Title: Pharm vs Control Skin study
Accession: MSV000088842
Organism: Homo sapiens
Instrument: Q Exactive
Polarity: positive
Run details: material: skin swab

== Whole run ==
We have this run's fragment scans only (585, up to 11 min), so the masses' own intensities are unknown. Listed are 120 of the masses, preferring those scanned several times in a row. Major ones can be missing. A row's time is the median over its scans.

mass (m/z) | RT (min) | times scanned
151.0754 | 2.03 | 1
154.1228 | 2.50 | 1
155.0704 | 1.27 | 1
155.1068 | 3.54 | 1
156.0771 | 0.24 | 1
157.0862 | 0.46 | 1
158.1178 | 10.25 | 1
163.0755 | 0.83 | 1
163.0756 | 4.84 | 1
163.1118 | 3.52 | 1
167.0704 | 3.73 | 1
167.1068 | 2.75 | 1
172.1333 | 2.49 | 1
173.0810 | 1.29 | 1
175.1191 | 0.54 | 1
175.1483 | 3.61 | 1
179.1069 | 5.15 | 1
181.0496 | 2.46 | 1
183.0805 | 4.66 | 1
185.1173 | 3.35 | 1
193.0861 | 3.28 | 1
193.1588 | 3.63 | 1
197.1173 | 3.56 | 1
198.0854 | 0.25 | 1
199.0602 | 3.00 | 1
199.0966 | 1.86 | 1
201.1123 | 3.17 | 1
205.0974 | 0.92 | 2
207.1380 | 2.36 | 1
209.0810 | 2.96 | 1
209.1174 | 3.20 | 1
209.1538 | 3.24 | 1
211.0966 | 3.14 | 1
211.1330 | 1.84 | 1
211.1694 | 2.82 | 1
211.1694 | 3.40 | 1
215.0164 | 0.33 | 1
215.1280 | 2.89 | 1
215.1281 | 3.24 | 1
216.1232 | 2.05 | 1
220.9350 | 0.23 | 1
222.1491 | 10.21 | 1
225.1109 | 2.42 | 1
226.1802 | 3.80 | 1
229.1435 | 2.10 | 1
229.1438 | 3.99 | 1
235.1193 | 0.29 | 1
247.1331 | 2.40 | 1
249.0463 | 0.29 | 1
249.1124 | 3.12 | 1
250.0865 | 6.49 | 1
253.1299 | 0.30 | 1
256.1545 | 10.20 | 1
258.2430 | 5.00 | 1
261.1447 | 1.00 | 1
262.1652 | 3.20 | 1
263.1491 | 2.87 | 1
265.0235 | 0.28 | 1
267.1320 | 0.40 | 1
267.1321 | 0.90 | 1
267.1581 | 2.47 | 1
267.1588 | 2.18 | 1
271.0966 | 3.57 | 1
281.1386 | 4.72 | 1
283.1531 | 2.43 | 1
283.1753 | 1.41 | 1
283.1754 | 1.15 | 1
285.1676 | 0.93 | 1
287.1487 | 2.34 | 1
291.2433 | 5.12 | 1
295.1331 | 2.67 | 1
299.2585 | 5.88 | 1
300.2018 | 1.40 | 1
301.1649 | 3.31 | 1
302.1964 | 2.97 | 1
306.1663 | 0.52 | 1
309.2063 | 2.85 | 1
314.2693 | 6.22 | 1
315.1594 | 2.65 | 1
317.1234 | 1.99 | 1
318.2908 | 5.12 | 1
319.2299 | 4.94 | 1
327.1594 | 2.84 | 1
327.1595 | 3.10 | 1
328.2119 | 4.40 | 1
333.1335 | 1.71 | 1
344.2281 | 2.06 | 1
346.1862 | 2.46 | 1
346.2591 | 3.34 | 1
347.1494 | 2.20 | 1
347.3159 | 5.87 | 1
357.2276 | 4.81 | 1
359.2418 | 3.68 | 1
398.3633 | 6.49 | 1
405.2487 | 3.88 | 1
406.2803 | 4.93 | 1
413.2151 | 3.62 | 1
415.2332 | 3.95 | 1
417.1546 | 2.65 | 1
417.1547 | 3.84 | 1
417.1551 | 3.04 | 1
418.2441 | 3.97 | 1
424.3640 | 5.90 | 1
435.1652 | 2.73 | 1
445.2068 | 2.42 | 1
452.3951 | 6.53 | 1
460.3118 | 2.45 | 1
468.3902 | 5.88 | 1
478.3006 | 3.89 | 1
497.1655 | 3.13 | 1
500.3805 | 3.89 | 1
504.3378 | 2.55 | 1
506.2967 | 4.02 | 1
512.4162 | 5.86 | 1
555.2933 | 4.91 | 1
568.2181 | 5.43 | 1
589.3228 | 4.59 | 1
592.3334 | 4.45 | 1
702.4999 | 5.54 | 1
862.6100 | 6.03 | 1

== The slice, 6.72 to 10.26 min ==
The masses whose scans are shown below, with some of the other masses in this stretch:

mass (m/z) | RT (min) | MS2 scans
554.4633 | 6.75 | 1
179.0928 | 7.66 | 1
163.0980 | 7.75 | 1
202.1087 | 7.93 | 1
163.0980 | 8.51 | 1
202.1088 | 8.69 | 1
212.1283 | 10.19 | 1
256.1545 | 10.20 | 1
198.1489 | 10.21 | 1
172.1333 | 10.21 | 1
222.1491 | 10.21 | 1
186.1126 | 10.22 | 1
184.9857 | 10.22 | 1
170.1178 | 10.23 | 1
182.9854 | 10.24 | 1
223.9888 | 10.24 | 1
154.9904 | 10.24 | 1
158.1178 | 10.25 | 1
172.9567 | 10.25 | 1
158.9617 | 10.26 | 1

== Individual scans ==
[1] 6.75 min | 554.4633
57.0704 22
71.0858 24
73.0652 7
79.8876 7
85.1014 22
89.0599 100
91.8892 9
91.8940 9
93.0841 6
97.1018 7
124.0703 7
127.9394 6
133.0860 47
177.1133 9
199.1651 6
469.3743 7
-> Tentatively CCCCCCCCCCCCCCCOCCOCCOCCOCCOCCOCCOCCO or a related isomer (C29H60O8, [M+NH4]+).
Peaks: 57.0704 C4H9+; 71.0858 C5H11+; 73.0652 C4H9O+; 85.1014 C6H13+; 97.1018 C7H13+

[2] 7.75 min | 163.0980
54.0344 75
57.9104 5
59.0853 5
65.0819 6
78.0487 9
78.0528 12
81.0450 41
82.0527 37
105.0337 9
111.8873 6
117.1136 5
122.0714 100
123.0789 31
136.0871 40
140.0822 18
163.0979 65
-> Ion formula C8H11N4+; adduct and structure open.
Peaks: 54.0344 C3H4N+; 81.0450 C4H5N2+ (loss of C4H6N2); 122.0714 C6H8N3+ (loss of C2H3N); 123.0789 C6H9N3+•; 136.0871 C7H10N3+ (loss of HCN); 163.0979 C8H11N4+ (precursor)

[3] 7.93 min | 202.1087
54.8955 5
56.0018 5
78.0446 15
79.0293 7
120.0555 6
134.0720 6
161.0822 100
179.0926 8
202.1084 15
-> Ion formula C10H12N5+; adduct and structure open.
Peaks: 79.0293 C4H3N2+; 120.0555 C6H6N3+ (loss of C4H6N2); 134.0720 C7H8N3+ (loss of C3H4N2); 161.0822 C8H9N4+ (loss of C2H3N); 202.1084 C10H12N5+ (precursor)

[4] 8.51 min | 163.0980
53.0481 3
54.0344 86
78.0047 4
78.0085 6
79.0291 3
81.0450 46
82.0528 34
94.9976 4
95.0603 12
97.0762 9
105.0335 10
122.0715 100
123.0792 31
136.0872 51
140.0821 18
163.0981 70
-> Ion formula C8H11N4+; adduct and structure open.
Peaks: 54.0344 C3H4N+; 78.0085 C3N3+ (loss of C5H11N); 81.0450 C4H5N2+ (loss of C4H6N2); 95.0603 C5H7N2+ (loss of C3H4N2); 97.0762 C5H9N2+ (loss of C3H2N2); 122.0715 C6H8N3+ (loss of C2H3N); 123.0792 C6H9N3+•; 136.0872 C7H10N3+ (loss of HCN); 163.0981 C8H11N4+ (precursor)

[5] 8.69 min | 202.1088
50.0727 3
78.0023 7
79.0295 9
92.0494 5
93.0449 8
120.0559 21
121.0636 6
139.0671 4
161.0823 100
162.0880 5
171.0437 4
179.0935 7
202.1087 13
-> Ion formula C10H12N5+; adduct and structure open.
Peaks: 79.0295 C4H3N2+; 92.0494 C6H6N+; 93.0449 C5H5N2+; 120.0559 C6H6N3+ (loss of C4H6N2); 161.0823 C8H9N4+ (loss of C2H3N); 202.1087 C10H12N5+ (precursor)

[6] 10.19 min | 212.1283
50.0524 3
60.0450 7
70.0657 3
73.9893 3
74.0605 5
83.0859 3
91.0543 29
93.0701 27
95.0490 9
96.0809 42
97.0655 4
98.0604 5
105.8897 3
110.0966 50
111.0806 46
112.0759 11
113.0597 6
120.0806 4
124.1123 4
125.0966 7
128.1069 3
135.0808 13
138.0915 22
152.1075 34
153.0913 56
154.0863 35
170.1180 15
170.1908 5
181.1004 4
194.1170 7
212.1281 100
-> Ion formula C11H18NO3+; adduct and structure open.
Peaks: 60.0450 C2H6NO+; 70.0657 C4H8N+; 74.0605 C3H8NO+; 83.0859 C6H11+; 91.0543 C7H7+; 93.0701 C7H9+; 95.0490 C6H7O+; 96.0809 C6H10N+; 97.0655 C6H9O+; 98.0604 C5H8NO+; 110.0966 C7H12N+; 111.0806 C7H11O+; 112.0759 C6H10NO+; 113.0597 C6H9O2+ (loss of C5H9NO); 120.0806 C8H10N+ (loss of C3H8O3); 124.1123 C8H14N+ (loss of C3H4O3); 125.0966 C8H13O+ (loss of C3H5NO2); 128.1069 C7H14NO+ (loss of C4H4O2); 135.0808 C9H11O+ (loss of C2H7NO2); 138.0915 C8H12NO+ (loss of C3H6O2); 152.1075 C9H14NO+ (loss of C2H4O2); 153.0913 C9H13O2+ (loss of C2H5NO); 154.0863 C8H12NO2+ (loss of C3H6O); 170.1180 C9H16NO2+ (loss of C2H2O); 194.1170 C11H16NO2+ (loss of H2O); 212.1281 C11H18NO3+ (precursor)

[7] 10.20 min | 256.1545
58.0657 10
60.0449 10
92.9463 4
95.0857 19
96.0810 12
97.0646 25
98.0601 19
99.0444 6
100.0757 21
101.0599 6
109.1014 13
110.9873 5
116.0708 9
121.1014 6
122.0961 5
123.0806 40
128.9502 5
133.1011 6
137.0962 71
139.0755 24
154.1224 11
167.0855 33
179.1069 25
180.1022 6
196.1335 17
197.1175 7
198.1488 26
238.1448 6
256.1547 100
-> Ion formula probably C13H22NO4+.
Peaks: 58.0657 C3H8N+; 60.0449 C2H6NO+; 95.0857 C7H11+; 96.0810 C6H10N+; 97.0646 C6H9O+; 98.0601 C5H8NO+; 99.0444 C5H7O2+; 100.0757 C5H10NO+; 101.0599 C5H9O2+; 109.1014 C8H13+; 116.0708 C5H10NO2+; 121.1014 C9H13+; 122.0961 C8H12N+; 123.0806 C8H11O+; 133.1011 C10H13+; 137.0962 C9H13O+; 139.0755 C8H11O2+; 154.1224 C9H16NO+; 167.0855 C13H11+; 179.1069 C11H15O2+ (loss of C2H7NO2); 180.1022 C10H14NO2+ (loss of C3H8O2); 196.1335 C11H18NO2+ (loss of C2H4O2); 197.1175 C11H17O3+ (loss of C2H5NO); 198.1488 C11H20NO2+ (loss of C2H2O2); 238.1448 C13H20NO3+ (loss of H2O); 256.1547 C13H22NO4+ (precursor)

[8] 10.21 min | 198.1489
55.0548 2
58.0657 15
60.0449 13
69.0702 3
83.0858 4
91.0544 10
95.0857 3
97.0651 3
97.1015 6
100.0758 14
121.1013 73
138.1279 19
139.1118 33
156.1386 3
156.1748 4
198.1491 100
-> Ion formula C11H20NO2+; adduct and structure open.
Chance of each structure for C11H19NO2 [M+H]+: 1-acetyl-2,2,6,6-tetramethylpiperidin-4-one, CC(=O)N1C(C)(C)CC(=O)CC1(C)C: 16%; N-[2-(4-oxocyclohexyl)propan-2-yl]acetamide, CC(=O)NC(C)(C)C1CCC(=O)CC1: 4%; something else: 80%
Peaks: 58.0657 C3H8N+; 60.0449 C2H6NO+; 83.0858 C6H11+; 91.0544 C7H7+; 97.0651 C6H9O+; 97.1015 C7H13+; 100.0758 C5H10NO+ (loss of C6H10O); 121.1013 C9H13+ (loss of C2H7NO2); 138.1279 C9H16N+ (loss of C2H4O2); 139.1118 C9H15O+ (loss of C2H5NO); 156.1386 C9H18NO+ (loss of C2H2O); 198.1491 C11H20NO2+ (precursor)

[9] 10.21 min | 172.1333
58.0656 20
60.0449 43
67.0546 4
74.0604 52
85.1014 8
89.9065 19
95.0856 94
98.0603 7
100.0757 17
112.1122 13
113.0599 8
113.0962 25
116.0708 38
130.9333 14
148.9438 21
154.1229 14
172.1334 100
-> Ion formula C9H18NO2+; adduct and structure open.
Peaks: 58.0656 C3H8N+; 60.0449 C2H6NO+; 67.0546 C5H7+; 74.0604 C3H8NO+ (loss of C6H10O); 85.1014 C6H13+ (loss of C3H5NO2); 95.0856 C7H11+ (loss of C2H7NO2); 98.0603 C5H8NO+ (loss of C4H10O); 100.0757 C5H10NO+ (loss of C4H8O); 112.1122 C7H14N+ (loss of C2H4O2); 113.0599 C6H9O2+ (loss of C3H9N); 113.0962 C7H13O+ (loss of C2H5NO); 116.0708 C5H10NO2+ (loss of C4H8); 154.1229 C9H16NO+ (loss of H2O); 172.1334 C9H18NO2+ (precursor)

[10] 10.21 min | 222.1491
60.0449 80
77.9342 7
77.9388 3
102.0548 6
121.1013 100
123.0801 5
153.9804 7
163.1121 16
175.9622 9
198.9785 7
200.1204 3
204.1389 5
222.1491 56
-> Ion formula C13H20NO2+; adduct and structure open.
Peaks: 60.0449 C2H6NO+; 102.0548 C4H8NO2+; 121.1013 C9H13+; 123.0801 C8H11O+ (loss of C5H9NO); 163.1121 C11H15O+ (loss of C2H5NO); 204.1389 C13H18NO+ (loss of H2O); 222.1491 C13H20NO2+ (precursor)

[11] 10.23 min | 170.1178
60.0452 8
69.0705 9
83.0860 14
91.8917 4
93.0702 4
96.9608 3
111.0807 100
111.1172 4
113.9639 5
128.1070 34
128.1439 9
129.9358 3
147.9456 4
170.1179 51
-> Ion formula C9H16NO2+; adduct and structure open.
Peaks: 60.0452 C2H6NO+; 69.0705 C5H9+; 83.0860 C6H11+ (loss of C3H5NO2); 111.0807 C7H11O+ (loss of C2H5NO); 111.1172 C8H15+ (loss of CHNO2); 128.1070 C7H14NO+ (loss of C2H2O); 170.1179 C9H16NO2+ (precursor)

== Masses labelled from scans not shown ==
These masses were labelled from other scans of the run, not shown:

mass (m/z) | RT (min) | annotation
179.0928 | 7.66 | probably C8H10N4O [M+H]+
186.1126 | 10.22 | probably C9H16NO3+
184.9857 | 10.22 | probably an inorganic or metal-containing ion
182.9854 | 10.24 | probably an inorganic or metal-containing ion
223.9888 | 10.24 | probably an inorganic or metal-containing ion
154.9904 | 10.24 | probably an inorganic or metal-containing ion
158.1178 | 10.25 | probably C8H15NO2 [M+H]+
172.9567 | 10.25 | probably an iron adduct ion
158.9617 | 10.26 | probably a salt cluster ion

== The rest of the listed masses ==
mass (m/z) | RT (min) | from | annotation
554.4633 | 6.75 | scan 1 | tentatively CCCCCCCCCCCCCCCOCCOCCOCCOCCOCCOCCOCCO or an isomer, C29H60O8 [M+NH4]+, usually a lab contaminant
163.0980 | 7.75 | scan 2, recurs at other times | C8H11N4+ (perhaps background, or a peak's tail)
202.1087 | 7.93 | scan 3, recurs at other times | C10H12N5+ (perhaps background, or a peak's tail)
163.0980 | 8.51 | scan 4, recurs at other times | C8H11N4+ (perhaps background, or a peak's tail)
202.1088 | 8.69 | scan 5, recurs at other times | C10H12N5+ (perhaps background, or a peak's tail)
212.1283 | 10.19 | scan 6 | C11H18NO3+
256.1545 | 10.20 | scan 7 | tentatively C13H22NO4+
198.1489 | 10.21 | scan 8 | C11H20NO2+
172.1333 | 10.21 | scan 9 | C9H18NO2+
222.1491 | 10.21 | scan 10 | C13H20NO2+
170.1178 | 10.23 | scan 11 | C9H16NO2+